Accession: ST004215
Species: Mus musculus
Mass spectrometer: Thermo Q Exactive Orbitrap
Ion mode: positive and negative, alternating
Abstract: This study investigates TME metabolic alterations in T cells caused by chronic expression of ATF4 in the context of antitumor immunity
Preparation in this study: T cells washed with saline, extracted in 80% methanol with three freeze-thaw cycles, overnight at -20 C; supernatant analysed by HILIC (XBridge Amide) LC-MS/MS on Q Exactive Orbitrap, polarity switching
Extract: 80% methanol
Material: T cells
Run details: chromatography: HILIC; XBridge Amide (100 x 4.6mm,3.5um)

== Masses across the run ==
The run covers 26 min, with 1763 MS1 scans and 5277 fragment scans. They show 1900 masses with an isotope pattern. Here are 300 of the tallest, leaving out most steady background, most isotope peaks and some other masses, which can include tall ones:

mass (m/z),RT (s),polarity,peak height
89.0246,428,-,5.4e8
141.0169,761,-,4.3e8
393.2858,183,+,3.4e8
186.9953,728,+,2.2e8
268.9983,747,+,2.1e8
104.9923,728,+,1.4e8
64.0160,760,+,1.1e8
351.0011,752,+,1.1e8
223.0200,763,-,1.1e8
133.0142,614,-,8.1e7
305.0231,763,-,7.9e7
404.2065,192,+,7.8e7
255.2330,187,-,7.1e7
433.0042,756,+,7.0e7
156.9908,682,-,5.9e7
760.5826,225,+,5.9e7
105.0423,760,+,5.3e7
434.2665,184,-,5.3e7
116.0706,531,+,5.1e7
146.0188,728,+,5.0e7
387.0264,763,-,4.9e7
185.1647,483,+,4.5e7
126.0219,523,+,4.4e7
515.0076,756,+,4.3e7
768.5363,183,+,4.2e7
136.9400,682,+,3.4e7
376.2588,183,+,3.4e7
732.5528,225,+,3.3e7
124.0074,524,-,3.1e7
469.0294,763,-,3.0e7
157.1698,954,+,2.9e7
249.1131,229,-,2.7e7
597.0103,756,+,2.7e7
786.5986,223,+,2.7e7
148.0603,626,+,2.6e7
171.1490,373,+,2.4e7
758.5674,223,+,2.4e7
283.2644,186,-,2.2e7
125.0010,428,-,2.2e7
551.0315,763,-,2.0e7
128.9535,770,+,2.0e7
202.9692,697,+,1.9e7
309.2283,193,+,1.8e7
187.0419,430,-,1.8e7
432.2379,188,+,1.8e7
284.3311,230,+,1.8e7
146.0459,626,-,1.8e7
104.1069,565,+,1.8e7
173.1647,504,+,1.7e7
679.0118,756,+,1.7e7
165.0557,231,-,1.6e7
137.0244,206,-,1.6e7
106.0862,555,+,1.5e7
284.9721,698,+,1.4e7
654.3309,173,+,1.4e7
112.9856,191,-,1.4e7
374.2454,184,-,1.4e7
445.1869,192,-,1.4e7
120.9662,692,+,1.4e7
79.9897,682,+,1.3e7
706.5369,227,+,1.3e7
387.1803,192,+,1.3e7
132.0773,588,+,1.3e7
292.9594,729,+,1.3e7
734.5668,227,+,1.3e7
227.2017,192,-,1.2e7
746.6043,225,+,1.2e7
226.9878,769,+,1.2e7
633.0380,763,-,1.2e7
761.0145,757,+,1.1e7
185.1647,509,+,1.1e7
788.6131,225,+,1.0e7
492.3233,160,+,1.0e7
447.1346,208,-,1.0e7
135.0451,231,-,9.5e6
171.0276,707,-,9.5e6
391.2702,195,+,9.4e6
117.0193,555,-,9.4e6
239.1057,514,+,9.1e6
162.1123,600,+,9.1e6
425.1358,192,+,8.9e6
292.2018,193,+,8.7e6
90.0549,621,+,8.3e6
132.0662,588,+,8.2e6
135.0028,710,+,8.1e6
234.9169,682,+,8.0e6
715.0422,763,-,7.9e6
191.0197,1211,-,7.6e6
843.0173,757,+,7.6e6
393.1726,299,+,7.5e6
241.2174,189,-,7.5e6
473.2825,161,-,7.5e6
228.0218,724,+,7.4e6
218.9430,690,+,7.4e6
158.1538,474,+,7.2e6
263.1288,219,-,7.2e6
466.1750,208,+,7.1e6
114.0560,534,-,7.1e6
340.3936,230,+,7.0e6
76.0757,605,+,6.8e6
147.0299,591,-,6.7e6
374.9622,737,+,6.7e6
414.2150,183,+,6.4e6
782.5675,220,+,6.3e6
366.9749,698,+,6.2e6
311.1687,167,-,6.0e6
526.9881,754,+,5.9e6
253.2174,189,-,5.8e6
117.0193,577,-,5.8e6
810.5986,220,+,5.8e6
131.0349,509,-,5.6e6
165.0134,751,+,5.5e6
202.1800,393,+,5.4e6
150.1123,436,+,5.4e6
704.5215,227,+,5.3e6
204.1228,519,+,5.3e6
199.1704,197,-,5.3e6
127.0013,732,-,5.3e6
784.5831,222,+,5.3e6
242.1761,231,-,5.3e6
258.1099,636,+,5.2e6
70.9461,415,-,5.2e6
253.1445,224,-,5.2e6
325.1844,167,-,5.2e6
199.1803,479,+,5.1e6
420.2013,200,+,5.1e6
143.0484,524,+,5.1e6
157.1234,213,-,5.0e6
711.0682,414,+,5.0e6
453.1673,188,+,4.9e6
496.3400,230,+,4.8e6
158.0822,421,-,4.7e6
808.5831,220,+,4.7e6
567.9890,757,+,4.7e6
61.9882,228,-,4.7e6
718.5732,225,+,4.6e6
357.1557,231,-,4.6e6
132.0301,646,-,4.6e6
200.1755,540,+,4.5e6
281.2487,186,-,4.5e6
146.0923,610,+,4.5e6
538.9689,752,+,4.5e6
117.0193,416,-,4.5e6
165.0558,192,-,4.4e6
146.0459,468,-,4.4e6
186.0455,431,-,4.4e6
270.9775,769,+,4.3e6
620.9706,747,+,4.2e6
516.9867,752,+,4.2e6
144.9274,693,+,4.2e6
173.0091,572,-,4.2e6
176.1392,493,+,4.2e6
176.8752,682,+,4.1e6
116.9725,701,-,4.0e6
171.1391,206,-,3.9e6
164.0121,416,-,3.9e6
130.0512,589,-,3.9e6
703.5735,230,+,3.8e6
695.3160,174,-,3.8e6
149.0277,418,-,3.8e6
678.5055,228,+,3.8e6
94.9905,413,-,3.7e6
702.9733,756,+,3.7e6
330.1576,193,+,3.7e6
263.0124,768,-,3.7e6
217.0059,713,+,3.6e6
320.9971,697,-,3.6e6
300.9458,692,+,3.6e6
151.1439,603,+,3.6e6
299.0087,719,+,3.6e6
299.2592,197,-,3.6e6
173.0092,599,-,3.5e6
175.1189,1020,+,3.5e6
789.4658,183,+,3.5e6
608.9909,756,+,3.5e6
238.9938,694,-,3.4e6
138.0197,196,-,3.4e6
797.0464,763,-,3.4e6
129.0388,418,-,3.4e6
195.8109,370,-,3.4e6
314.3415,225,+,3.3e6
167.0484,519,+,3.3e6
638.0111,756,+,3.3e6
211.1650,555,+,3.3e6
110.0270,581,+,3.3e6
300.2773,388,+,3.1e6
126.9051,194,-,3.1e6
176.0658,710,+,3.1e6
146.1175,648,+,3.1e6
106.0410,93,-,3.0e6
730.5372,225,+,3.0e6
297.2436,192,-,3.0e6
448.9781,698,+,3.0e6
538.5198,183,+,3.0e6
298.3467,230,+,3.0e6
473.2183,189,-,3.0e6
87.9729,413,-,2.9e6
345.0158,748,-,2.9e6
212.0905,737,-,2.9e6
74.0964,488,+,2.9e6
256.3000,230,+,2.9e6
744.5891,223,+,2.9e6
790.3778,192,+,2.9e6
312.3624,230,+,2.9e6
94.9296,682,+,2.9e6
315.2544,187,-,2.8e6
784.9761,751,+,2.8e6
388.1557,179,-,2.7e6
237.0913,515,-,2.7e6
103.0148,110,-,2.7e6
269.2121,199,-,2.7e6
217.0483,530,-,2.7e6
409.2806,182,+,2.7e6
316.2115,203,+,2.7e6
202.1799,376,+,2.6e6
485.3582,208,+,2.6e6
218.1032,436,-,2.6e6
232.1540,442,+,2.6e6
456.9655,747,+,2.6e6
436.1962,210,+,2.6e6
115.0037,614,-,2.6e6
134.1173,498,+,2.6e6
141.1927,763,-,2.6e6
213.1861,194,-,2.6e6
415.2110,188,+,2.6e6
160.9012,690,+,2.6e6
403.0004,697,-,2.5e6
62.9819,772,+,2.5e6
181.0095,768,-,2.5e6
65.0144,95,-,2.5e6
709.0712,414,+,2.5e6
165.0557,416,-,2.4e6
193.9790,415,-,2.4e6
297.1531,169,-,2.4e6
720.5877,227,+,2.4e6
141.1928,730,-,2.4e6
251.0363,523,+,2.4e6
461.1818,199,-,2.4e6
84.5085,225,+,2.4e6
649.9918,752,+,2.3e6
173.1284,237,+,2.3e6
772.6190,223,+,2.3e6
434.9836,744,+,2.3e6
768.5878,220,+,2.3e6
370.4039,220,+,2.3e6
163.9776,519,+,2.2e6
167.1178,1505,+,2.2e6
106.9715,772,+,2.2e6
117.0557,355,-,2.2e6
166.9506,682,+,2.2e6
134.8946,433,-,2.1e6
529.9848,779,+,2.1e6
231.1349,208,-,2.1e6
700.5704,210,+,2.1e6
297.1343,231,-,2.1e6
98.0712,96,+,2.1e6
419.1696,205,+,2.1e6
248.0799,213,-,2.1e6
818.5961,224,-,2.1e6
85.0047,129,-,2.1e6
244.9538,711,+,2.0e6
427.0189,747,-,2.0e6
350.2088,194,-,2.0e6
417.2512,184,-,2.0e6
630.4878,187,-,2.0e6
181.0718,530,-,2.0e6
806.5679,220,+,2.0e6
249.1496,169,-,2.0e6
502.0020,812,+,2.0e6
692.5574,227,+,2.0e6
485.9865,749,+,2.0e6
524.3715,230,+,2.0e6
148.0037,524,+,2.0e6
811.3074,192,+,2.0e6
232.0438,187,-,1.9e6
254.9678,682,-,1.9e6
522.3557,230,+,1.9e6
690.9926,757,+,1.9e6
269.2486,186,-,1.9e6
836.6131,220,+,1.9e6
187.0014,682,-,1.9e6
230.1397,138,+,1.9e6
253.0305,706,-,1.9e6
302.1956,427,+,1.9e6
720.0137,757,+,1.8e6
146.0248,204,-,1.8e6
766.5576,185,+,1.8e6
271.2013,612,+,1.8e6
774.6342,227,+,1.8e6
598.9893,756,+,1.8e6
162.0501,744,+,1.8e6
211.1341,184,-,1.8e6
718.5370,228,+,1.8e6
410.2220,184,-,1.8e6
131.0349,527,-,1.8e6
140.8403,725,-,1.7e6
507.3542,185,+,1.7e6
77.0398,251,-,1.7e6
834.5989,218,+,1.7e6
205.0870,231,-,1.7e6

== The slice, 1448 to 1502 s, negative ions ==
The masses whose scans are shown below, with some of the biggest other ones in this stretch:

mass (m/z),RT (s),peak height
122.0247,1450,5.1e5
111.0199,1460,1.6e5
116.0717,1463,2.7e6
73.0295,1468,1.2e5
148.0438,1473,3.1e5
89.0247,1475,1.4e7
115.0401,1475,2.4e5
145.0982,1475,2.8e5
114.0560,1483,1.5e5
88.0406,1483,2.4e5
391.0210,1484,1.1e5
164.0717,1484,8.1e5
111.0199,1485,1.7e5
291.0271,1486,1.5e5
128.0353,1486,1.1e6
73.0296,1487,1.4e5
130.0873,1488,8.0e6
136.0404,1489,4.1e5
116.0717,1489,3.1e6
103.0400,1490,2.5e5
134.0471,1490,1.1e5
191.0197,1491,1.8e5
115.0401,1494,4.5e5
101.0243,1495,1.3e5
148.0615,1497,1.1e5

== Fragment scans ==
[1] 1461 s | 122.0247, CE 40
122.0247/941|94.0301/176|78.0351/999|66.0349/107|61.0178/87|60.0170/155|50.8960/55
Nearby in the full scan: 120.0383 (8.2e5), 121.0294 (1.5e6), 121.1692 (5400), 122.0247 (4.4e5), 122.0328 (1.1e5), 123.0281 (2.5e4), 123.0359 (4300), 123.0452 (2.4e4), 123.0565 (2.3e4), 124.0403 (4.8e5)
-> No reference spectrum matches. Candidate ion formulas, none certain: C6H4NO2- 0.89. The first would be C6H5NO2 as [M-H]-. Under C6H4NO2-: peaks explained: 94.0301 C5H4NO-, 78.0351 C5H4N-, 66.0349 C4H4N-. Neutral losses: CO to 94.0301, CO2 to 78.0351.

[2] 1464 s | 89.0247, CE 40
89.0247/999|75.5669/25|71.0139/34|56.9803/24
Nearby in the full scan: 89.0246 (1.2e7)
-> Composition C3H5O3-; not identified further. This scan alone may not settle the call.

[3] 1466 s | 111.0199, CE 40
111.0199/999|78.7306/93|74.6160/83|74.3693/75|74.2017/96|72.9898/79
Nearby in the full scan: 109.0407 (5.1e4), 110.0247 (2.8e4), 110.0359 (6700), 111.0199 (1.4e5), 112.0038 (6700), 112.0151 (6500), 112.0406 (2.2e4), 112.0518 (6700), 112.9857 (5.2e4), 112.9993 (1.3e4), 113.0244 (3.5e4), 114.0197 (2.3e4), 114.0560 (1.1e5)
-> Tentative composition C4H3N2O2-. This scan alone may not settle the call.

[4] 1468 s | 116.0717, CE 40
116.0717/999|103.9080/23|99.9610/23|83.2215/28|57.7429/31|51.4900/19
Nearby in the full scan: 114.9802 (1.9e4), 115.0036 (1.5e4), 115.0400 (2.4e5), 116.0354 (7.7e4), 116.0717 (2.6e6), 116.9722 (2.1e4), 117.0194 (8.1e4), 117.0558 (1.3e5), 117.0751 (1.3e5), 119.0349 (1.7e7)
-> Composition C5H10NO2-; not identified further. This scan alone may not settle the call.

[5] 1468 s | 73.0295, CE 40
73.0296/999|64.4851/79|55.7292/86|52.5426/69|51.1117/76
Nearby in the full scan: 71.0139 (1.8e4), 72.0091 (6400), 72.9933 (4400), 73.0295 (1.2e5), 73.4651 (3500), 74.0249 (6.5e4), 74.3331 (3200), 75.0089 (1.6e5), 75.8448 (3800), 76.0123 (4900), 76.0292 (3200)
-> Composition C3H5O2-; not identified further. May be an in-source fragment.

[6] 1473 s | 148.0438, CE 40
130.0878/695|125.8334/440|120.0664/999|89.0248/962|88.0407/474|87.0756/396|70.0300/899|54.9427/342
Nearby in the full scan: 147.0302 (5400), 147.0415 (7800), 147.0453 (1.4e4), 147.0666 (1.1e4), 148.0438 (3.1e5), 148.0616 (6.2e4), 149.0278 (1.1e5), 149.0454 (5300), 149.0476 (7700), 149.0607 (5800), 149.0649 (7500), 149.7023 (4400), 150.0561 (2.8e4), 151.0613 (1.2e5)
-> Tentative composition C5H10NO2S-. This scan alone may not settle the call. Much of the strong signal is not assigned to this ion.

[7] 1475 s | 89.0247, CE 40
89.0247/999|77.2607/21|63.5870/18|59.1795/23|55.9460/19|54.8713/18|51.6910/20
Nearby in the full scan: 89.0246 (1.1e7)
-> Tentative composition C3H5O3-. This scan alone may not settle the call.

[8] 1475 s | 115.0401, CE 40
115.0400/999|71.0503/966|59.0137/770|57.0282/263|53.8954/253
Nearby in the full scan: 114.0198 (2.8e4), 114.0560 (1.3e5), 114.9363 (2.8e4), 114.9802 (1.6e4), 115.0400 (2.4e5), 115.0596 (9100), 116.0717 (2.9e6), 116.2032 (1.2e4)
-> C5H7O3-; most likely C5H8O3 as [M-H]-. No structure assigned. Estimated probability 0.83.
Annotated peaks: 59.0137 C2H3O2-; 71.0503 C4H7O-; 115.0400 C5H7O3- (precursor)

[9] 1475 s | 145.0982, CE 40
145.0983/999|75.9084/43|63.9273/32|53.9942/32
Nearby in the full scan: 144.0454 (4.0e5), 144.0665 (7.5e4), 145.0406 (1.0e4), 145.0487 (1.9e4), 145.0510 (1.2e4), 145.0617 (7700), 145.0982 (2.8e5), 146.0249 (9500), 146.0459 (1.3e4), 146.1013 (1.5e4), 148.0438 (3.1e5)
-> Tentative composition C6H13N2O2-.

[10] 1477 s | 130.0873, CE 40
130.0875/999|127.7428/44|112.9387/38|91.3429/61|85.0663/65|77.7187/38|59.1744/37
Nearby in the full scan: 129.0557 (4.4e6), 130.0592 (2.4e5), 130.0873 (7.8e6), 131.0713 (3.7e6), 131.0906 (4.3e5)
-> Composition C6H12NO2-; not identified further. This scan alone may not settle the call.

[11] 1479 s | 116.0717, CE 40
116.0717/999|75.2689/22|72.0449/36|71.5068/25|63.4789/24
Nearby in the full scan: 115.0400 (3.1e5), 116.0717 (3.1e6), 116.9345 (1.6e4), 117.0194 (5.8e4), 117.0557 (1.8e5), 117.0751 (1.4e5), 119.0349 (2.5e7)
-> Composition C5H10NO2-; not identified further. This scan alone may not settle the call.

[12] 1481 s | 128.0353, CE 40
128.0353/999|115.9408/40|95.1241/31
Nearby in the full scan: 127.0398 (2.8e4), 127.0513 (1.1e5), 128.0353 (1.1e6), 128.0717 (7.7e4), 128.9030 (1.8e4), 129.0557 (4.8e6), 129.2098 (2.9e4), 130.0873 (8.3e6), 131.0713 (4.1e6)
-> Tentative composition C5H6NO3-. This scan alone may not settle the call.

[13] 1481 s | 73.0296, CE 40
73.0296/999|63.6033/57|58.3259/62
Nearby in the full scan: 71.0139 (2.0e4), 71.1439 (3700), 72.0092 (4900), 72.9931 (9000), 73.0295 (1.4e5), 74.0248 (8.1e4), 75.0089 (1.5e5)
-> Composition C3H5O2-; not identified further. May be an in-source fragment.

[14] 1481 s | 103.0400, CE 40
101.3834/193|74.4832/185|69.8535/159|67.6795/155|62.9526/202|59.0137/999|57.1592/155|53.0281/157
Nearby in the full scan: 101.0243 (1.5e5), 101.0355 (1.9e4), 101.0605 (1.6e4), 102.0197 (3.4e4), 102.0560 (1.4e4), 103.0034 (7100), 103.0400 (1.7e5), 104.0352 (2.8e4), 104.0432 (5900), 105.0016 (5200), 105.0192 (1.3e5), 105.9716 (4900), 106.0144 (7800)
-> Composition C4H7O3-; not identified further. Much of the strong signal is not assigned to this ion.

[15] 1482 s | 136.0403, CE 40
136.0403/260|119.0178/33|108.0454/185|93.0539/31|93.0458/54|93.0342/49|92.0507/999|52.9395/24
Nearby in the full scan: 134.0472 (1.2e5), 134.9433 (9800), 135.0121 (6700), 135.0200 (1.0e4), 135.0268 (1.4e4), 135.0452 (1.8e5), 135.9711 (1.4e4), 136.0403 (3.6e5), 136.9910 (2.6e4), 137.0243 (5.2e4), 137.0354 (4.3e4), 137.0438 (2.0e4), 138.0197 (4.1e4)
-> C7H6NO2-; most likely C7H7NO2 as [M-H]-. No structure assigned. Estimated probability 0.98.
Annotated peaks: 92.0507 C6H6N-; 93.0342 C6H5O-; 108.0454 C6H6NO-; 136.0403 C7H6NO2- (precursor)
Structure candidates for C7H7NO2 [M-H]-, most likely first: 2-Aminobenzoic acid, Nc1ccccc1C(=O)O (0.05); N-hydroxy-N-phenylformamide, O=CN(O)c1ccccc1 (0.03); 4-aminobenzoic acid, Nc1ccc(C(=O)O)cc1 (0.03); none of these (0.89)

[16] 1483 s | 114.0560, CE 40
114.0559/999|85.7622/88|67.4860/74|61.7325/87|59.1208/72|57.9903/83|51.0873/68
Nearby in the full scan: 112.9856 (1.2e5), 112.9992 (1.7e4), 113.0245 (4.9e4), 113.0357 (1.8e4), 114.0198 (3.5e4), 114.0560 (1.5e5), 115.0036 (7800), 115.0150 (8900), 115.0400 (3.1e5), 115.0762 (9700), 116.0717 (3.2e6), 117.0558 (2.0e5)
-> Composition C5H8NO2-; not identified further. This scan alone may not settle the call.

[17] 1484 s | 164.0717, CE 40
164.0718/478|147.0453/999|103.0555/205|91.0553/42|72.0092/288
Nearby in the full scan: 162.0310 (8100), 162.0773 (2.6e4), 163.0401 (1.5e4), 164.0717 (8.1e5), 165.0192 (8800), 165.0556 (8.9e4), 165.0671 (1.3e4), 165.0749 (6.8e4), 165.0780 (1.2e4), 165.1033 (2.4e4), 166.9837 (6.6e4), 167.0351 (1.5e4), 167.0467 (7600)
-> [M-H]- of C9H11NO2, probably Phenylalanine, NC(Cc1ccccc1)C(=O)O. Estimated probability 0.75. Class: Carboxylic acids and derivatives.
Annotated peaks: 72.0092 C2H2NO2-; 91.0553 C7H7- from *Cc1ccccc1; 103.0555 C8H7-; 147.0453 C9H7O2-; 164.0718 C9H10NO2- (precursor)
Structure candidates for C9H11NO2 [M-H]-, most likely first: Phenylalanine, NC(Cc1ccccc1)C(=O)O (0.75); none of these (0.25)

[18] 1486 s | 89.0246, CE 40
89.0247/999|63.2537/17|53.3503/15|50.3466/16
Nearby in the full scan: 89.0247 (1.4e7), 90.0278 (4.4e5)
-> Tentative composition C3H5O3-. This scan alone may not settle the call.

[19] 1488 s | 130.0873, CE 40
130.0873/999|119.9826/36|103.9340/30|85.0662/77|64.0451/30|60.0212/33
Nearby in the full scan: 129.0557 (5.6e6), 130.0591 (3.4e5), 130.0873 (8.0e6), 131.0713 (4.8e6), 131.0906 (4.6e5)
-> Composition C6H12NO2-; not identified further. Estimated probability 0.96.
Annotated peaks: 85.0662 C5H9O-; 130.0873 C6H12NO2- (precursor)

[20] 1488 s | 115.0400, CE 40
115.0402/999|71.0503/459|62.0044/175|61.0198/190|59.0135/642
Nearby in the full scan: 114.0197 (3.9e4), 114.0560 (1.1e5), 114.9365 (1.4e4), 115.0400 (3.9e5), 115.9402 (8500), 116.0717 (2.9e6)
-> C5H7O3-; most likely C5H8O3 as [M-H]-. No structure assigned. Estimated probability 0.91.
Annotated peaks: 59.0135 C2H3O2-; 71.0503 C4H7O-; 115.0402 C5H7O3- (precursor)
Structure candidates for C5H8O3 [M-H]-, most likely first: 5-oxopentanoate, O=CCCCC(=O)O (0.37); 3-hydroxypent-2-enoic acid, CCC(O)=CC(=O)O (0.17); Ethyl pyruvate, CCOC(=O)C(C)=O (0.16); none of these (0.30)

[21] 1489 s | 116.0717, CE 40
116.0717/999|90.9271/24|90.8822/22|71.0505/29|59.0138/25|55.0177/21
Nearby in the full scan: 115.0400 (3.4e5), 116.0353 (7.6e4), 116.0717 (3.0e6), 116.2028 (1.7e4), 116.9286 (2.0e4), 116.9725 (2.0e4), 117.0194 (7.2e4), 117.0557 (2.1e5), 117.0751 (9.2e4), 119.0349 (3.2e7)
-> Composition C5H10NO2-; not identified further.

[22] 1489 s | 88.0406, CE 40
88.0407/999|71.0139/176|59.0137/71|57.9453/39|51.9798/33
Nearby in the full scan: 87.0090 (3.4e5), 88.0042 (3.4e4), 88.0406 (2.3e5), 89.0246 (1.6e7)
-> Tentatively beta-Alanine, NCCC(=O)O or a related isomer (C3H7NO2, [M-H]-). Estimated probability 0.50.
Annotated peaks: 59.0137 C2H3O2-; 71.0139 C3H3O2-; 88.0407 C3H6NO2- (precursor)

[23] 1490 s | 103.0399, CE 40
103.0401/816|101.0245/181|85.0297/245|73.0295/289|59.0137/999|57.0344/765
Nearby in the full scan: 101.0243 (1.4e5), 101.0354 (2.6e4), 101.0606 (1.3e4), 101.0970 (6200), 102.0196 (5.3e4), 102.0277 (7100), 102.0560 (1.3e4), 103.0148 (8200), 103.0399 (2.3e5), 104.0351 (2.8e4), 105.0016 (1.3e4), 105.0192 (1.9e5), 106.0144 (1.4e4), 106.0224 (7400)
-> Composition C4H7O3-; not identified further. Estimated probability 1.00.
Annotated peaks: 57.0344 C3H5O-; 59.0137 C2H3O2-; 73.0295 C3H5O2-; 85.0297 C4H5O2-; 103.0401 C4H7O3- (precursor)

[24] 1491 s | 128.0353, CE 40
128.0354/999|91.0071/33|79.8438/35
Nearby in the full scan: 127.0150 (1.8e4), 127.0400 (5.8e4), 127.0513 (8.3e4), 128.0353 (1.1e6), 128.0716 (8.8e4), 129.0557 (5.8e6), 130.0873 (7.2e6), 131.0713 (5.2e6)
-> Tentative composition C5H6NO3-. This scan alone may not settle the call.

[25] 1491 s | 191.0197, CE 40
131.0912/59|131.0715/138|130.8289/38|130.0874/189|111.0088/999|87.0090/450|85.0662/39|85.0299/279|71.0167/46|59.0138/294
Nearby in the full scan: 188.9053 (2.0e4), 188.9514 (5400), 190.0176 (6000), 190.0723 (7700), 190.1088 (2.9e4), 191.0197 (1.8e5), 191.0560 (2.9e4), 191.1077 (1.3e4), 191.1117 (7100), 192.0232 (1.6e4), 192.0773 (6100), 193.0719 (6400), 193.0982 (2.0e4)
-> C6H8O7, [M-H]-: Citric acid or an isomer (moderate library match). O=C(O)CC(O)(CC(=O)O)C(=O)O.
Annotated peaks: 59.0138 C2H3O2-; 85.0299 C4H5O2-; 87.0090 C3H3O3-; 111.0088 C5H3O3-

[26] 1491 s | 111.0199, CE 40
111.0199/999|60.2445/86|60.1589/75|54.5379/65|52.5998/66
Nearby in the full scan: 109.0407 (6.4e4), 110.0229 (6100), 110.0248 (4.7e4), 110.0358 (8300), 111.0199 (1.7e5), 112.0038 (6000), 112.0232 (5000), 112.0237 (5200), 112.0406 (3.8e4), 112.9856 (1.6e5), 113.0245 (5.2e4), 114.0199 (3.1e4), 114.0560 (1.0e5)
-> Composition C4H3N2O2-; not identified further. This scan alone may not settle the call.

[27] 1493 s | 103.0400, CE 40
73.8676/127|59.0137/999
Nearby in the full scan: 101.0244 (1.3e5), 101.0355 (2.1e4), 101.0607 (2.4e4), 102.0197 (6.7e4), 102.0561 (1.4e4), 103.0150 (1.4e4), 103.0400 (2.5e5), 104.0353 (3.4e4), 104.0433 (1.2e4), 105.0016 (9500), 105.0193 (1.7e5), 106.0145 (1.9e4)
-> Composition C4H7O3-; not identified further. This scan alone may not settle the call. Estimated probability 0.98.
Annotated peaks: 59.0137 C2H3O2-

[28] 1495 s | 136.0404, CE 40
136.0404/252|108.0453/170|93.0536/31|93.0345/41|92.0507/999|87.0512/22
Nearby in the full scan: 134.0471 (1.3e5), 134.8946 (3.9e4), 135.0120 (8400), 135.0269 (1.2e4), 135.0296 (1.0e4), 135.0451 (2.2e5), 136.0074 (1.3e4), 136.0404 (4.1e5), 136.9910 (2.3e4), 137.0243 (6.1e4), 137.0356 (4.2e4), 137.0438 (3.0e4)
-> C7H6NO2-; most likely C7H7NO2 as [M-H]-. No structure assigned. Estimated probability 0.98.
Annotated peaks: 92.0507 C6H6N-; 93.0345 C6H5O-; 108.0453 C6H6NO-; 136.0404 C7H6NO2- (precursor)
Structure candidates for C7H7NO2 [M-H]-, most likely first: 2-Aminobenzoic acid, Nc1ccccc1C(=O)O (0.05); N-hydroxy-N-phenylformamide, O=CN(O)c1ccccc1 (0.03); 4-aminobenzoic acid, Nc1ccc(C(=O)O)cc1 (0.03); none of these (0.89)

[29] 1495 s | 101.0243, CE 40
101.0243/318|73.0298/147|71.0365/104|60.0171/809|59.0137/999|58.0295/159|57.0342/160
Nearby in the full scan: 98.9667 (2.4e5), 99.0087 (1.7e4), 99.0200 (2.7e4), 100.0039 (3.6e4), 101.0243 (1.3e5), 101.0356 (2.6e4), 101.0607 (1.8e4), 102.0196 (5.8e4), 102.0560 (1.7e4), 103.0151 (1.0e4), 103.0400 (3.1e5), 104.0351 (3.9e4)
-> Composition C4H5O3-; not identified further. Estimated probability 1.00.
Annotated peaks: 57.0342 C3H5O-; 59.0137 C2H3O2-; 73.0298 C3H5O2-; 101.0243 C4H5O3- (precursor)

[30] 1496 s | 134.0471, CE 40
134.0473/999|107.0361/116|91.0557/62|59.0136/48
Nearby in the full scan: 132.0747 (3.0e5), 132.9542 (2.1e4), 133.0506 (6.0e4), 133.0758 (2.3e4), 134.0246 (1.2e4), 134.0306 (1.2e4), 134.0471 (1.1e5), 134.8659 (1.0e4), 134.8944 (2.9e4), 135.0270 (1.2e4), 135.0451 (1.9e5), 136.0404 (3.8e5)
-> Composition C5H4N5-; not identified further. Estimated probability 1.00.
Annotated peaks: 107.0361 C4H3N4-; 134.0473 C5H4N5- (precursor)

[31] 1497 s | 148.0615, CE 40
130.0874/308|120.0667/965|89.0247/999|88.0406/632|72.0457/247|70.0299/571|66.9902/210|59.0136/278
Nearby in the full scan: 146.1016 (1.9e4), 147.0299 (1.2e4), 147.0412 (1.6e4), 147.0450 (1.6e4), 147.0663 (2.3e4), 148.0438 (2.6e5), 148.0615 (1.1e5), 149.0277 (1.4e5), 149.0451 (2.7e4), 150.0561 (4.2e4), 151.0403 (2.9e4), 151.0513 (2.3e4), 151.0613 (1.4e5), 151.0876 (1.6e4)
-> Composition C5H10NO4-; not identified further. Estimated probability 0.99.
Annotated peaks: 59.0136 C2H3O2-; 70.0299 C3H4NO-; 72.0457 C3H6NO-; 88.0406 C3H6NO2-; 89.0247 C3H5O3-; 120.0667 C4H10NO3-

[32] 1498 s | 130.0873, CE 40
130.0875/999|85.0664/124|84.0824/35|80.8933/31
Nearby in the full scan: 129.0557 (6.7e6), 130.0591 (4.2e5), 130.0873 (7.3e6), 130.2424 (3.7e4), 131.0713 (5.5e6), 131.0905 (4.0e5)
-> Composition C6H12NO2-; not identified further. Estimated probability 1.00.
Annotated peaks: 84.0824 C5H10N-; 85.0664 C5H9O-; 130.0875 C6H12NO2- (precursor)

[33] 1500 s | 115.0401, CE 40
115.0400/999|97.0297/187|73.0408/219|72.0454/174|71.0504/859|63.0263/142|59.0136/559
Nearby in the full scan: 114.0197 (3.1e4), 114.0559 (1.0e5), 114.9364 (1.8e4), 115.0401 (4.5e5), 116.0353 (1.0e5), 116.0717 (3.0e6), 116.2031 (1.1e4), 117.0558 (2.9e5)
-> C5H7O3-; most likely C5H8O3 as [M-H]-. No structure assigned. Estimated probability 0.97.
Annotated peaks: 59.0136 C2H3O2-; 71.0504 C4H7O-; 97.0297 C5H5O2-; 115.0400 C5H7O3- (precursor)
Structure candidates for C5H8O3 [M-H]-, most likely first: 5-oxopentanoate, O=CCCCC(=O)O (0.12); 4-hydroxypent-3-enoic acid, CC(O)=CCC(=O)O (0.05); none of these (0.83)

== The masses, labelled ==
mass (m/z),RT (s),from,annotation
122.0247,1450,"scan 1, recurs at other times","unassigned (perhaps background, or a peak's tail)"
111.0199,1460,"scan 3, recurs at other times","tentatively C4H3N2O2- (perhaps background, or a peak's tail)"
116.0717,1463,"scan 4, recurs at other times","probably C5H10NO2- (perhaps background, or a peak's tail)"
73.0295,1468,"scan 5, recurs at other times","probably C3H5O2- (perhaps background, or a peak's tail)"
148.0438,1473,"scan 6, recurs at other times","tentatively C5H10NO2S- (the spectrum may be mixed) (perhaps background, or a peak's tail)"
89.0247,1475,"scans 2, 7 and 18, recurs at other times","probably C3H5O3- (perhaps background, or a peak's tail)"
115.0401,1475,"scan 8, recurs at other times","probably C5H8O3 [M-H]- (perhaps background, or a peak's tail)"
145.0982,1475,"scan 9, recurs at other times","tentatively C6H13N2O2- (perhaps background, or a peak's tail)"
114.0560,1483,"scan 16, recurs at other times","probably C5H8NO2- (perhaps background, or a peak's tail)"
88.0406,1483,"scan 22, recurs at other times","tentatively beta-Alanine or an isomer, C3H7NO2 [M-H]- (perhaps background, or a peak's tail)"
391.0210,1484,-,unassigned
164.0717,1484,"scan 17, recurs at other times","likely Phenylalanine, C9H11NO2 [M-H]- (perhaps background, or a peak's tail)"
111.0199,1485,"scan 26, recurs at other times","probably C4H3N2O2- (perhaps background, or a peak's tail)"
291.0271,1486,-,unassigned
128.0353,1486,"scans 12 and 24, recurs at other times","tentatively C5H6NO3- (perhaps background, or a peak's tail)"
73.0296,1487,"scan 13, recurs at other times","probably C3H5O2- (perhaps background, or a peak's tail)"
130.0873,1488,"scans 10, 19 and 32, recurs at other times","probably C6H12NO2- (perhaps background, or a peak's tail)"
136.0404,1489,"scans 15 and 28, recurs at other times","probably C7H7NO2 [M-H]- (perhaps background, or a peak's tail)"
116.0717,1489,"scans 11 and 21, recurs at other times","probably C5H10NO2- (perhaps background, or a peak's tail)"
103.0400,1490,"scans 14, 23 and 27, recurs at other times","probably C4H7O3- (the spectrum may be mixed) (perhaps background, or a peak's tail)"
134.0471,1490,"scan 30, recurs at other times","C5H4N5- (perhaps background, or a peak's tail)"
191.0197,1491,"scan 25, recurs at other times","tentatively Citric acid or an isomer, C6H8O7 [M-H]- (perhaps background, or a peak's tail)"
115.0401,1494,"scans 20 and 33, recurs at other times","probably C5H8O3 [M-H]- (perhaps background, or a peak's tail)"
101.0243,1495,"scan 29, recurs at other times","C4H5O3- (perhaps background, or a peak's tail)"
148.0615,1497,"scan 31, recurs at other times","C5H10NO4- (perhaps background, or a peak's tail)"